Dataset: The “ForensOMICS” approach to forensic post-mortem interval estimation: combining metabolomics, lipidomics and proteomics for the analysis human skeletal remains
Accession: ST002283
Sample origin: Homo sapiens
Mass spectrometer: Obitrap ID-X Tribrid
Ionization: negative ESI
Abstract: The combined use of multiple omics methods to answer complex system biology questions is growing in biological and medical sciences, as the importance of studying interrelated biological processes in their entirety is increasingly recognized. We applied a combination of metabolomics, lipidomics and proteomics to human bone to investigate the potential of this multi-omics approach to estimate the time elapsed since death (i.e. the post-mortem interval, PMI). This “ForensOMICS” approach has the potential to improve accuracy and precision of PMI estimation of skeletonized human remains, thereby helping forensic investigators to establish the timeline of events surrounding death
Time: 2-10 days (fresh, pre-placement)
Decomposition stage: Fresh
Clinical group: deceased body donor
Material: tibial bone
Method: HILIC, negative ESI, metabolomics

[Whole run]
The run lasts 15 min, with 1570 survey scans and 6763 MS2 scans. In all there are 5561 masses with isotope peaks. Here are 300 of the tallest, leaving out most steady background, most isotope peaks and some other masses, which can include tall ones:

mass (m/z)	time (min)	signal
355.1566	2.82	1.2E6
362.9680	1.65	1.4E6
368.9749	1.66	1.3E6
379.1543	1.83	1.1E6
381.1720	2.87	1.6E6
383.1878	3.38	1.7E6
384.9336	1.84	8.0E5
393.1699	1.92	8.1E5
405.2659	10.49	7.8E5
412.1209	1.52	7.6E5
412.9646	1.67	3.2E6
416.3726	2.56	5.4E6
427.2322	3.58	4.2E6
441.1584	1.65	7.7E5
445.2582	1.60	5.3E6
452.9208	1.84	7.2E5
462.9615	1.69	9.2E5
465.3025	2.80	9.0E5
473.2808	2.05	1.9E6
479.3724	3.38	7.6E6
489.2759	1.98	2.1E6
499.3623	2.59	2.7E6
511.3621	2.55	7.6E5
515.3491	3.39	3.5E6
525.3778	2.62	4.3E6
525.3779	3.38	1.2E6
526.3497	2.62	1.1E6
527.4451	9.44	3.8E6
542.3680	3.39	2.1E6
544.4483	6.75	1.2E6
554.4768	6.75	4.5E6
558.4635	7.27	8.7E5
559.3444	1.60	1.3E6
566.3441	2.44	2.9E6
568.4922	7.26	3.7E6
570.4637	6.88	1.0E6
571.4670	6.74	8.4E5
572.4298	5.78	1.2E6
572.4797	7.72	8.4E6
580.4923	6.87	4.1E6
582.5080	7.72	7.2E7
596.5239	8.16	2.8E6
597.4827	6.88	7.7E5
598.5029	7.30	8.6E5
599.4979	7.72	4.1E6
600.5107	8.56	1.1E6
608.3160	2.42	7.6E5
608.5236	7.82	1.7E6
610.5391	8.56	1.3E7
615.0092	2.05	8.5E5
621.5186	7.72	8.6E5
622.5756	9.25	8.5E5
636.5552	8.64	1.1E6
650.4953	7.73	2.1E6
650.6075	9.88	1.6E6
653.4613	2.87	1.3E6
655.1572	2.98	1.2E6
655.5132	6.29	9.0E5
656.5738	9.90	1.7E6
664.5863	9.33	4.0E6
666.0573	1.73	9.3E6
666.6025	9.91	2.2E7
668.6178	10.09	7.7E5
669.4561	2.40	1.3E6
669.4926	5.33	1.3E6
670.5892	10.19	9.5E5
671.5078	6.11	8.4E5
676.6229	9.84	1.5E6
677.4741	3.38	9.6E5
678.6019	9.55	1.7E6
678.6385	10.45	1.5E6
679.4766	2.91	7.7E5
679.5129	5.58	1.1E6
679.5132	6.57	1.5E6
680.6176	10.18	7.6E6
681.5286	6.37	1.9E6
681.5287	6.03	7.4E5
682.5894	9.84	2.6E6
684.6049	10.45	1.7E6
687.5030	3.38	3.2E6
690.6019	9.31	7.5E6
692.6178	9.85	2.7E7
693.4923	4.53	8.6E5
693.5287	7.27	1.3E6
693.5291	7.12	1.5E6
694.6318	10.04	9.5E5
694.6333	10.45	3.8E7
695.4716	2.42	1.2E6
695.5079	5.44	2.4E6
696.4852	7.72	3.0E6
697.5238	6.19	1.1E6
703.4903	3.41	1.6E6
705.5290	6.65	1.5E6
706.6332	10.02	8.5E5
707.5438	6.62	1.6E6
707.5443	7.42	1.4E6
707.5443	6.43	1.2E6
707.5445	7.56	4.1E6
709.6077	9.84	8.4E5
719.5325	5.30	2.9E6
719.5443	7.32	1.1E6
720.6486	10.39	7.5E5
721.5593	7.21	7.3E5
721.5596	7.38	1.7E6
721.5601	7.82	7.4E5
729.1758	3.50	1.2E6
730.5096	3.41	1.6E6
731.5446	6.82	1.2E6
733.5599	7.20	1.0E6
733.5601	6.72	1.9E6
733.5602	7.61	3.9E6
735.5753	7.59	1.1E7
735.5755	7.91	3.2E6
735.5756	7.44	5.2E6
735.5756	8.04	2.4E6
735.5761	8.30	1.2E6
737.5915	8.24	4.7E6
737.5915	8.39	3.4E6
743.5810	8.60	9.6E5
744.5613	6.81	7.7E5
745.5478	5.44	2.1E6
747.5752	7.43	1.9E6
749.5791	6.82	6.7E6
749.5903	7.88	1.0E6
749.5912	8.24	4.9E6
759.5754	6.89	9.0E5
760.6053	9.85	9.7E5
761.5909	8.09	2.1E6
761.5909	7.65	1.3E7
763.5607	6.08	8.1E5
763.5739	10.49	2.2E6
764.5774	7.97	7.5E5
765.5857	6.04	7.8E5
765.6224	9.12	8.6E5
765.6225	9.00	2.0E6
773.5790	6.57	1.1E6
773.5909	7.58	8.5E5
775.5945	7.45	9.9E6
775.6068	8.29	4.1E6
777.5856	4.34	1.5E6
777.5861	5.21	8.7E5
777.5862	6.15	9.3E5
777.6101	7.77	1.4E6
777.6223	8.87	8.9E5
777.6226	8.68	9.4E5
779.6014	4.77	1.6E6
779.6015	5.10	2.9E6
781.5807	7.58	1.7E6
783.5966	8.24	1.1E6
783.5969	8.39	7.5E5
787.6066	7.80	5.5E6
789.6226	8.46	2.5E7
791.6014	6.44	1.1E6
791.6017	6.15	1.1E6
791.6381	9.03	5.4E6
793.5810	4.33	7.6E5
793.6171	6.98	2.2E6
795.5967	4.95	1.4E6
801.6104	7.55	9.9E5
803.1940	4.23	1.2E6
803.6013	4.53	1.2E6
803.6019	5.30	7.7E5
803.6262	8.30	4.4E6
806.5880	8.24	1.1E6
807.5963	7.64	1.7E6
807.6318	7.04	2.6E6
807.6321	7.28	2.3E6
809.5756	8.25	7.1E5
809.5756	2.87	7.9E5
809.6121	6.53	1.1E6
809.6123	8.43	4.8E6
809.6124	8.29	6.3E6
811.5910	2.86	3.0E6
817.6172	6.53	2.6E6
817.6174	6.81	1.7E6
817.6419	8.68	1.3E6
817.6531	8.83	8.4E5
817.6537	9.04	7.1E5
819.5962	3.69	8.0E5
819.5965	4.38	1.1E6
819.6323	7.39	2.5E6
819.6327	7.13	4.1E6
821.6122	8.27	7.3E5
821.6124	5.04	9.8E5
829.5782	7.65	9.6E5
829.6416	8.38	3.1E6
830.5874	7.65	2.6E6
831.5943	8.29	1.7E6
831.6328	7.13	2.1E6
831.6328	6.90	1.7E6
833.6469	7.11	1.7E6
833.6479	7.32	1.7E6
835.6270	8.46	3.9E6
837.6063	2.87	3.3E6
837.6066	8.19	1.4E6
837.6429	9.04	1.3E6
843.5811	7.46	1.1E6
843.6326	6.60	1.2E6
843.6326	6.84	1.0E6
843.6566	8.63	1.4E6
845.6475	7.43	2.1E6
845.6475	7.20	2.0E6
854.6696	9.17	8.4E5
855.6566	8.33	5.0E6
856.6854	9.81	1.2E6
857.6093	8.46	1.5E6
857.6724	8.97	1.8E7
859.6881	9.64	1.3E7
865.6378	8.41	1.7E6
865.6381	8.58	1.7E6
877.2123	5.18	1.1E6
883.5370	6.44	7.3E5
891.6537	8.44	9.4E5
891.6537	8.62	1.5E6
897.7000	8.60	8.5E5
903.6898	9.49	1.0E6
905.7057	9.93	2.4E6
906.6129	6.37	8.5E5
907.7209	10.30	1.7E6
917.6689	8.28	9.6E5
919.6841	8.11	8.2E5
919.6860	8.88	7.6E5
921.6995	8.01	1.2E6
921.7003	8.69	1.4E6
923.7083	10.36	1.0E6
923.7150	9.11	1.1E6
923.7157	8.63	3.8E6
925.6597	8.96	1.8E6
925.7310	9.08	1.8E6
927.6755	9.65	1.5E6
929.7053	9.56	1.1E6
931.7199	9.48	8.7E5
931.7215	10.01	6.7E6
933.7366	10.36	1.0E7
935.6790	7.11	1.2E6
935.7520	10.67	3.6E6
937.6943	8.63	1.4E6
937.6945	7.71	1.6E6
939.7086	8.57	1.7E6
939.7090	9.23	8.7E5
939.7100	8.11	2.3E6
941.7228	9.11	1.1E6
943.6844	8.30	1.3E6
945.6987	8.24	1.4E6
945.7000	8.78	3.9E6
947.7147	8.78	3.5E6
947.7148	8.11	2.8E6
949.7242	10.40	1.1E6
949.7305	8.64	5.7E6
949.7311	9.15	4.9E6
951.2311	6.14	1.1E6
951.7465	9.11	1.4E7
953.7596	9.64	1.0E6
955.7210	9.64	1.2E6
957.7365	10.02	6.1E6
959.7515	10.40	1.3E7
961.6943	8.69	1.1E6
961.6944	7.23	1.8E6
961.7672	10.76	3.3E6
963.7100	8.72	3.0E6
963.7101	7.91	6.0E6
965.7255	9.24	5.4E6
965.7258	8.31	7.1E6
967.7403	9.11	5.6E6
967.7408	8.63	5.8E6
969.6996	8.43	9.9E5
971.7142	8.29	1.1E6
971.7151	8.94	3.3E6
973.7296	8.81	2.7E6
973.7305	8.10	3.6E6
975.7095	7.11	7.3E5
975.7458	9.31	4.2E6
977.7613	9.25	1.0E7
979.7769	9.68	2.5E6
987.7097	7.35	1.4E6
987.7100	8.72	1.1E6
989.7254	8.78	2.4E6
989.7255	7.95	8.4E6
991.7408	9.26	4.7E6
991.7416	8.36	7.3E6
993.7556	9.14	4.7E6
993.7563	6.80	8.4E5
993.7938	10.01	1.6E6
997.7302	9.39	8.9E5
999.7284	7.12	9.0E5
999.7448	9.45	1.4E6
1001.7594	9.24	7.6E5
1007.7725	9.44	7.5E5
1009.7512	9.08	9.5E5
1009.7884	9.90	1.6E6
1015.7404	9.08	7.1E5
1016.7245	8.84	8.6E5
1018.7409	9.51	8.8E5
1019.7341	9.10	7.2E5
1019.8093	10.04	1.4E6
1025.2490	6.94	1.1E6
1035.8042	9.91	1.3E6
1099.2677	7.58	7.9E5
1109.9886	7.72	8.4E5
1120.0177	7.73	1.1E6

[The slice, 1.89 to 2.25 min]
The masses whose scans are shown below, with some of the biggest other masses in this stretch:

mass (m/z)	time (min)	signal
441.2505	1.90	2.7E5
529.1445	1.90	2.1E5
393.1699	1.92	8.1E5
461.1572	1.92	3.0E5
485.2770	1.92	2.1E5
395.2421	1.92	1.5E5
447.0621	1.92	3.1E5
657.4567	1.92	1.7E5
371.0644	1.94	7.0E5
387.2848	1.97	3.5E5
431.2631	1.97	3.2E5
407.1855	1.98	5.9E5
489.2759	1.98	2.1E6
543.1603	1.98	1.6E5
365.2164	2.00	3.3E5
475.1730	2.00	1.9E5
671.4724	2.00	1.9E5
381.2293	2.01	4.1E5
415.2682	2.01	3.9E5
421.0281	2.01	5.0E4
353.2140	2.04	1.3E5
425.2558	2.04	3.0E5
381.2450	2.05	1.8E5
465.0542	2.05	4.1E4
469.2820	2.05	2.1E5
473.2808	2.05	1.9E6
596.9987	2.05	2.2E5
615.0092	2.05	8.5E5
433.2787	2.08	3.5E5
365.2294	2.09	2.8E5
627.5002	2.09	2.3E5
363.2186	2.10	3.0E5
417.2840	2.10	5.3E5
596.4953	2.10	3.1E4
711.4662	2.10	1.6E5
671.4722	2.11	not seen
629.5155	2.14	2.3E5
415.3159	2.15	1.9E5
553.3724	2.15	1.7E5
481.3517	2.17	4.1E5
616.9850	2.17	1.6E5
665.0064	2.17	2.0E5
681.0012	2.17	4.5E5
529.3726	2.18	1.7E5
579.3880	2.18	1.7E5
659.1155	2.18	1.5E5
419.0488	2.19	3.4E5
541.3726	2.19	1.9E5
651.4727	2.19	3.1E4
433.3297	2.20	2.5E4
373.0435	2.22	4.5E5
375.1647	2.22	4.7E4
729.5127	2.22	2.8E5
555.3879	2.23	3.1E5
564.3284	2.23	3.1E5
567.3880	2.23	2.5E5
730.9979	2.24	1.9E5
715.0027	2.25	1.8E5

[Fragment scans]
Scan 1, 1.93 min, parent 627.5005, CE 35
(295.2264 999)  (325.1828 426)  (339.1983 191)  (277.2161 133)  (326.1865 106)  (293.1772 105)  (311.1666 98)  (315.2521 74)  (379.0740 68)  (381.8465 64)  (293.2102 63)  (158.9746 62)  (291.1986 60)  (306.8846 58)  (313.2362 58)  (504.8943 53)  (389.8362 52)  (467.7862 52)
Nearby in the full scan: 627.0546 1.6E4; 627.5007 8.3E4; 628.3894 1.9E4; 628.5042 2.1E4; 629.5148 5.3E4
Tentative formulas, best first: C40H67O5- 0.60. If right, neutral C40H68O5, [M-H]-. Assuming C40H67O5-: fragments: 339.1983 C22H27O3-, 325.1828 C21H25O3-, 315.2521 C18H35O4-, 313.2362 C18H33O4-, 311.1666 C20H23O3-, 295.2264 C18H31O3-, 293.2102 C18H29O3-, 293.1772 C17H25O4-, 277.2161 C18H29O2-.

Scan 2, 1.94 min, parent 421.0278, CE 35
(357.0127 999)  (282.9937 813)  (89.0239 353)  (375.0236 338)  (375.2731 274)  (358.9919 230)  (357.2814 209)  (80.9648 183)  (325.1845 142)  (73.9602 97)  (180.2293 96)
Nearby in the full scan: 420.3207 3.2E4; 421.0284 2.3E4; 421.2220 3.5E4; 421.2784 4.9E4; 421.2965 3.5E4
Losses from the precursor: CH2O2 to 375.0236, CH2O2 + H2O to 357.0127. The spectrum may be mixed.

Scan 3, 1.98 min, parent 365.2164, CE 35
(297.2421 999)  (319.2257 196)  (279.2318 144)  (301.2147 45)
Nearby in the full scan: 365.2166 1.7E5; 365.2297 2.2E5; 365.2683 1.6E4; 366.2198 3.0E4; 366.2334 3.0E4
Tentative formulas, best first: C21H33O3S- 0.47. The spectrum may be mixed.

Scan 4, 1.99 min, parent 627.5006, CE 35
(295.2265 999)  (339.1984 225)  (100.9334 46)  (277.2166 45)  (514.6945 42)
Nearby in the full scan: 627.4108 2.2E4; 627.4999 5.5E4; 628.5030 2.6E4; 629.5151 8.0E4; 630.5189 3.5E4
Tentative formulas, best first: C40H67O5- 0.57. If right, neutral C40H68O5, [M-H]-. Assuming C40H67O5-: assigned ions: 339.1984 C22H27O3-, 295.2265 C18H31O3-, 277.2166 C18H29O2-.

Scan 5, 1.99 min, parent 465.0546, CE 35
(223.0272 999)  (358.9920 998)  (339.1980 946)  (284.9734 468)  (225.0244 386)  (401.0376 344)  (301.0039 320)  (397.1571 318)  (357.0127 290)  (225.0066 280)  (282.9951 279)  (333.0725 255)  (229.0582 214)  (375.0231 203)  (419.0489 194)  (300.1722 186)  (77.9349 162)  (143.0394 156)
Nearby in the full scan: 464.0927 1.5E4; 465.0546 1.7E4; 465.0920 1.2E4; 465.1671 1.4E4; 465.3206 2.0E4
Losses from the precursor: CH2O2 + H2O to 401.0376. The spectrum may be mixed.

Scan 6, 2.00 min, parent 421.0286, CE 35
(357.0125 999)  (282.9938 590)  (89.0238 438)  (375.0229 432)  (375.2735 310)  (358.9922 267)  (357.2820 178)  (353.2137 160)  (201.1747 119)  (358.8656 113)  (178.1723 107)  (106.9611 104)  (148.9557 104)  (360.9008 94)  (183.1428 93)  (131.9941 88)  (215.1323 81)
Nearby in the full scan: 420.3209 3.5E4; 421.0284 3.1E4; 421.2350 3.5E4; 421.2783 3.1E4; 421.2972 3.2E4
Losses from the precursor: CH2O2 to 375.0229, CH2O2 + H2O to 357.0125. The spectrum may be mixed.

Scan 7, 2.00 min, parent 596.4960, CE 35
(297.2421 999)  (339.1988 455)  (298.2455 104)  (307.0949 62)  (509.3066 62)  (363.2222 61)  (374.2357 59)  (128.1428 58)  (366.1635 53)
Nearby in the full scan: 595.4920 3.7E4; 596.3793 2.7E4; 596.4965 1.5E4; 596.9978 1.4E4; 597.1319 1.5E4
Best ion formula, uncertain: C36H67O6-. What was isolated is the M+1 isotope of that ion. The spectrum may be mixed.

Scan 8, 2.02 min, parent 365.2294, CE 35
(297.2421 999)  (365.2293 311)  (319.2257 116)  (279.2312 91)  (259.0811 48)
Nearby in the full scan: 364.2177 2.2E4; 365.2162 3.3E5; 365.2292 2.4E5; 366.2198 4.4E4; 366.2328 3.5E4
Tentative formulas, best first: C21H33O5- 0.22. The spectrum may be mixed.

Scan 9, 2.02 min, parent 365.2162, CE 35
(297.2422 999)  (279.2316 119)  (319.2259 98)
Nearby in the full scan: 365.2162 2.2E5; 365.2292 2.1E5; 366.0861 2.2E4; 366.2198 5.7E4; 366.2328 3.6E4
Tentative formulas, best first: C21H33O3S- 0.37.

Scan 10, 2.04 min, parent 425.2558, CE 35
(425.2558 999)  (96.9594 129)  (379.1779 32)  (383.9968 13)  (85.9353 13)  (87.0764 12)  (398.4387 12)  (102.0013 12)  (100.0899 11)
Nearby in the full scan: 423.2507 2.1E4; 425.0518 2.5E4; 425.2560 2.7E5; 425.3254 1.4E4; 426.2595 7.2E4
Ion C20H41O7S-, likely [M-H]- of C20H42O7S; structure open. This scan alone may not settle the call.
Ranked candidates for C20H42O7S [M-H]-:
  0.30 2-[2-(2-tetradecoxyethoxy)ethoxy]ethyl hydrogen sulfate, CCCCCCCCCCCCCCOCCOCCOCCOS(=O)(=O)O
  0.05 [2-(2-hydroxyethoxy)-3-octoxydecyl] hydrogen sulfate, CCCCCCCCOC(CCCCCCC)C(COS(=O)(=O)O)OCCO
  0.04 1,1,1-triethoxytetradecan-2-yl hydrogen sulfate, CCCCCCCCCCCCC(OS(=O)(=O)O)C(OCC)(OCC)OCC
  0.03 1,1,2-triethoxytetradecyl hydrogen sulfate, CCCCCCCCCCCCC(OCC)C(OCC)(OCC)OS(=O)(=O)O
  0.03 1,1,2-triethoxytetradecan-2-yl hydrogen sulfate, CCCCCCCCCCCCC(OCC)(OS(=O)(=O)O)C(OCC)OCC
  0.55 none of these
Fragment ions:
  m/z 425.2558 C20H41O7S- precursor
  m/z 96.9594 HO4S-

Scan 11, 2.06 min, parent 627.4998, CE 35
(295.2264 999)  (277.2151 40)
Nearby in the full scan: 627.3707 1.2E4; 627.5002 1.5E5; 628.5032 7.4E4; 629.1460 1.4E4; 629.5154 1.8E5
Tentative formulas, best first: C40H67O5- 0.69. If right, neutral C40H68O5, [M-H]-. Assuming C40H67O5-: peaks explained: 295.2264 C18H31O3-, 277.2151 C18H29O2-.

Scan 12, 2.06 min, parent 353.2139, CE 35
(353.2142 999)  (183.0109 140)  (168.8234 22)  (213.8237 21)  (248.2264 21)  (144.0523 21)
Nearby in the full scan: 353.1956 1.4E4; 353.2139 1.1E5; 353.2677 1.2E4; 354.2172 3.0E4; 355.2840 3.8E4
Best ion formula, uncertain: C20H33O3S-. This scan alone may not settle the call.
Ranked candidates for C20H34O3S [M-H]-:
  0.05 4-dodecan-4-yl-2,5-dimethylbenzenesulfonic acid, CCCCCCCCC(CCC)c1cc(C)c(S(=O)(=O)O)cc1C
  0.04 5-dodecan-5-yl-2,4-dimethylbenzenesulfonic acid, CCCCCCCC(CCCC)c1cc(S(=O)(=O)O)c(C)cc1C
  0.03 4-tetradecylbenzenesulfonic acid, CCCCCCCCCCCCCCc1ccc(S(=O)(=O)O)cc1
  0.88 none of these
Fragment ions:
  m/z 353.2142 C20H33O3S- precursor
  m/z 183.0109 C8H7O3S- (loss of C12H26)

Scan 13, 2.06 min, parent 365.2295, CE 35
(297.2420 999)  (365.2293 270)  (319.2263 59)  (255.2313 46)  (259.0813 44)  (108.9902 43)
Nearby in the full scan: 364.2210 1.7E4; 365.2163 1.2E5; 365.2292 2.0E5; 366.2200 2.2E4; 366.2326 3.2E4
Tentative formulas, best first: C21H33O5- 0.16.

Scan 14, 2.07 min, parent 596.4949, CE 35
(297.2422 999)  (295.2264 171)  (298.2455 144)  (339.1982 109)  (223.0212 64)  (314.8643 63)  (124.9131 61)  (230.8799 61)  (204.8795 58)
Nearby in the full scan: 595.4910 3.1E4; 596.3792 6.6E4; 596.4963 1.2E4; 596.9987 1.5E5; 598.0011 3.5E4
Best ion formula, uncertain: C36H67O6-. What was isolated is the M+1 isotope of that ion. The spectrum may be mixed.

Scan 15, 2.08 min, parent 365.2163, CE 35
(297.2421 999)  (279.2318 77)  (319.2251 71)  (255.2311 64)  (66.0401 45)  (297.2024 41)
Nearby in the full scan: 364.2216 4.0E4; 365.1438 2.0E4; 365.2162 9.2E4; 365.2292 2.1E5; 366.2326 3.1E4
Tentative formulas, best first: C21H33O3S- 0.14. The spectrum may be mixed.

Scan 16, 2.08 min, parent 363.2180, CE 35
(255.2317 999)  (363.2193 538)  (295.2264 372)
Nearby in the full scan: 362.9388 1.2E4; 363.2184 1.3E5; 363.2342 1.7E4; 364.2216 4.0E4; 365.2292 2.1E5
Best ion formula, uncertain: C18H35O5S-. This scan alone may not settle the call.
Ranked candidates for C18H36O5S [M-H]-:
  0.22 2-hexadecanoyloxyethanesulfonic acid, CCCCCCCCCCCCCCCC(=O)OCCS(=O)(=O)O
  0.05 C=C(OCC(CCCCCCCCCC)OS(=O)(=O)O)C(C)(C)C
  0.04 1-hydroxyethylsulfonyl hexadecanoate, CCCCCCCCCCCCCCCC(=O)OS(=O)(=O)C(C)O
  0.69 none of these
Fragment ions:
  m/z 363.2193 C18H35O5S- precursor
  m/z 295.2264 C18H31O3-
  m/z 255.2317 C16H31O2- (loss of C2H4O3S)

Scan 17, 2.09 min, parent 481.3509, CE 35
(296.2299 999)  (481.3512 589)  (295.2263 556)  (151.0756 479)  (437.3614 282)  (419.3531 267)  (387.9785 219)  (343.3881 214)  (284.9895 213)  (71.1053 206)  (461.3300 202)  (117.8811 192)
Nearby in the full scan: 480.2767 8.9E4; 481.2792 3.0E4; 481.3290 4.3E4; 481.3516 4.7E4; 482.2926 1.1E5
Ion formula C28H49O6-; adduct and structure open. This scan alone may not settle the call. The spectrum may be mixed.

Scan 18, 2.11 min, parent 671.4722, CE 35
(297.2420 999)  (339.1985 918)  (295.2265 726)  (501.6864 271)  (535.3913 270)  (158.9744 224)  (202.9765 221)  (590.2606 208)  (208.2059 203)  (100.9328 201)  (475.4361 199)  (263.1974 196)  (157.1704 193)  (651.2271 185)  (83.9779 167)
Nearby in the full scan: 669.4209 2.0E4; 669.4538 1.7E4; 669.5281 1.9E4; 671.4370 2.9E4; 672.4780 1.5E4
Ion C37H67O10-, likely [M+HCOO]- of C36H66O8; structure open. Another ion of the same compound would help confirm this.
Fragment ions:
  m/z 475.4361 C28H59O5- (loss of C9H8O5)
  m/z 297.2420 C18H33O3-
  m/z 295.2265 C18H31O3-

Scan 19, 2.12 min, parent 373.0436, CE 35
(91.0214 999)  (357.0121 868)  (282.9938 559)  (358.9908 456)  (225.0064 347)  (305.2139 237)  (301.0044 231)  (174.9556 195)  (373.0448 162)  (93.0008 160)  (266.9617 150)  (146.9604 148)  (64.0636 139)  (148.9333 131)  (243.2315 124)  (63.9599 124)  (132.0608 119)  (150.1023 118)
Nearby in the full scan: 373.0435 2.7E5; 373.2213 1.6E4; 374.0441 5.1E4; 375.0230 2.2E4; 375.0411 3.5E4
Tentative formulas, best first: C12H13N4O8S- 0.14.

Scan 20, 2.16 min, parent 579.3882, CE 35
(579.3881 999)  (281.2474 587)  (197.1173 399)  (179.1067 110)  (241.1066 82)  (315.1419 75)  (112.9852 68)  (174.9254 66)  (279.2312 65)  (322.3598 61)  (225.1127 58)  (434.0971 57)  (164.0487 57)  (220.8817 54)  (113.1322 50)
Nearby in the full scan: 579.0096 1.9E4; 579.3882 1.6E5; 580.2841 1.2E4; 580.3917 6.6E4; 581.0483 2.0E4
Best ion formula, uncertain: C33H55O8-.
Fragment ions:
  m/z 579.3881 C33H55O8- precursor
  m/z 315.1419 C15H23O7-
  m/z 281.2474 C18H33O2-
  m/z 279.2312 C18H31O2-
  m/z 241.1066 C12H17O5-
  m/z 225.1127 C12H17O4-
  m/z 197.1173 C11H17O3-
  m/z 179.1067 C11H15O2-
  m/z 113.1322 C8H17-

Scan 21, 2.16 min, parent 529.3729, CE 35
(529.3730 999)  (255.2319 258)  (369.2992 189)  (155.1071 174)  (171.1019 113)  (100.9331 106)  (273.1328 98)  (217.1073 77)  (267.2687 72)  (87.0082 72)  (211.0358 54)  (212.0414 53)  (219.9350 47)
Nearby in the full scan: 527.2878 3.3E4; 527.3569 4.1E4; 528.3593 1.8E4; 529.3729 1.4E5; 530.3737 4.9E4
Ion formula C29H53O8-; adduct and structure open. This scan alone may not settle the call.
Fragment ions:
  m/z 529.3730 C29H53O8- precursor
  m/z 369.2992 C22H41O4- (loss of C7H12O4)
  m/z 273.1328 C13H21O6-
  m/z 267.2687 C18H35O-
  m/z 255.2319 C16H31O2-
  m/z 217.1073 C10H17O5-
  m/z 171.1019 C9H15O3-
  m/z 155.1071 C9H15O2-
  m/z 87.0082 C3H3O3-

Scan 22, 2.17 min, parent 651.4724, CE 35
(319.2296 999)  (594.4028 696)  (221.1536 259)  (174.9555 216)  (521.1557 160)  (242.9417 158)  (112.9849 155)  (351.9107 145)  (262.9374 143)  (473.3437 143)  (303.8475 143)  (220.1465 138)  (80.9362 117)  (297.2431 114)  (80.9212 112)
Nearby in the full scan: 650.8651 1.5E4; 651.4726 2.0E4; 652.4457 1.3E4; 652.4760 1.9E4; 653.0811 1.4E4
Not annotated. The spectrum may be mixed.

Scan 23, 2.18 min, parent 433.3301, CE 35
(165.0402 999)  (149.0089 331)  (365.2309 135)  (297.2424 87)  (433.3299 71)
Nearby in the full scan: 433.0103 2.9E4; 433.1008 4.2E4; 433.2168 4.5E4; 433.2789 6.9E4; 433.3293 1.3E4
Best ion formula, uncertain: C27H45O4-. This scan alone may not settle the call. Some main peaks are unassigned, so the spectrum may be mixed. The spectrum may be mixed.

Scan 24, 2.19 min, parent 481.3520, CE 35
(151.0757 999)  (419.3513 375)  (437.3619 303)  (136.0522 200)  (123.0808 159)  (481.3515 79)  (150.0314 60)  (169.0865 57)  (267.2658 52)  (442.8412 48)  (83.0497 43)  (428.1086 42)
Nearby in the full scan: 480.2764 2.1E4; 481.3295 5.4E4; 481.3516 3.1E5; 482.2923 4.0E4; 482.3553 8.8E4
Ion C28H49O6-, likely [M-H]- of C28H50O6; structure open.
Fragment ions:
  m/z 481.3515 C28H49O6- precursor
  m/z 437.3619 C27H49O4- (loss of CO2)
  m/z 419.3513 C27H47O3- (loss of CH2O3)
  m/z 267.2658 C18H35O-
  m/z 169.0865 C9H13O3-
  m/z 151.0757 C9H11O2-
  m/z 123.0808 C8H11O-
  m/z 83.0497 C5H7O-

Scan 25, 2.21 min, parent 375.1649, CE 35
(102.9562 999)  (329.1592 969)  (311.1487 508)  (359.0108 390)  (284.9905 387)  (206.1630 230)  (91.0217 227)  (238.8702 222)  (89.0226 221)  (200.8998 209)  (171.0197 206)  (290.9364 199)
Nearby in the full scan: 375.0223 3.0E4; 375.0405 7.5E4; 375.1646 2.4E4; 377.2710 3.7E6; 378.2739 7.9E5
Best ion formula, uncertain: C17H27O9-. This scan alone may not settle the call. Some main peaks are unassigned, so the spectrum may be mixed. The spectrum may be mixed.

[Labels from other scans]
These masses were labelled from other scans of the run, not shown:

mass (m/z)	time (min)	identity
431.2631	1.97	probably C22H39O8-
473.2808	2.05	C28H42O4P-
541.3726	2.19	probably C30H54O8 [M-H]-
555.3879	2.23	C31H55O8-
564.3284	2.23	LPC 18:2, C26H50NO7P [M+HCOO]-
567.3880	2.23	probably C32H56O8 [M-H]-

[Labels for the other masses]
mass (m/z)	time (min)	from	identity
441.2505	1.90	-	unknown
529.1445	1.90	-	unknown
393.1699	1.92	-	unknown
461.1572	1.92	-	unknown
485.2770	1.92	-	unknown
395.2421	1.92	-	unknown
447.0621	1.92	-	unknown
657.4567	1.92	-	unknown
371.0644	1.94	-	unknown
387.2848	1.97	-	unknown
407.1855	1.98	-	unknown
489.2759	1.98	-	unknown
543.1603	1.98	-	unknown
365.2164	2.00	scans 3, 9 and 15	unknown
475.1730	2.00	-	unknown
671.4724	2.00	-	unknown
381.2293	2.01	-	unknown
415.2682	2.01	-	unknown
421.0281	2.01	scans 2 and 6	unknown
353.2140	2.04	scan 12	tentatively C20H33O3S-
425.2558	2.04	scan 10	probably C20H42O7S [M-H]-
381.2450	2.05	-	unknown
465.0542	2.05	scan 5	unknown
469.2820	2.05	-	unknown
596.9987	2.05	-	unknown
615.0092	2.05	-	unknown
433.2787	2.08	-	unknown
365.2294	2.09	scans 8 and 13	unknown
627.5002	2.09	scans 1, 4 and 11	unknown
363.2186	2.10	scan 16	tentatively C18H35O5S-
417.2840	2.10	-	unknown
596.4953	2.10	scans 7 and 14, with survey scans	probably an isotope peak of 595.4919
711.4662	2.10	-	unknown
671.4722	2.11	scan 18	probably C36H66O8 [M+HCOO]- (not in the survey scan, so doubtful)
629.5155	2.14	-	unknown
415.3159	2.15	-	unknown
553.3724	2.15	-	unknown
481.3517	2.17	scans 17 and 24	probably C28H50O6 [M-H]-
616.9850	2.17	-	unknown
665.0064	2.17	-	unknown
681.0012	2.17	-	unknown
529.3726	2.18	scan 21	probably C29H53O8-
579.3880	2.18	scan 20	tentatively C33H55O8-
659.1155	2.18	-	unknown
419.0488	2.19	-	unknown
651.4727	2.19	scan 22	unknown
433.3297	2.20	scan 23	tentatively C27H45O4- (the spectrum may be mixed)
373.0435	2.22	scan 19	unknown
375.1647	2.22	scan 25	tentatively C17H27O9- (the spectrum may be mixed)
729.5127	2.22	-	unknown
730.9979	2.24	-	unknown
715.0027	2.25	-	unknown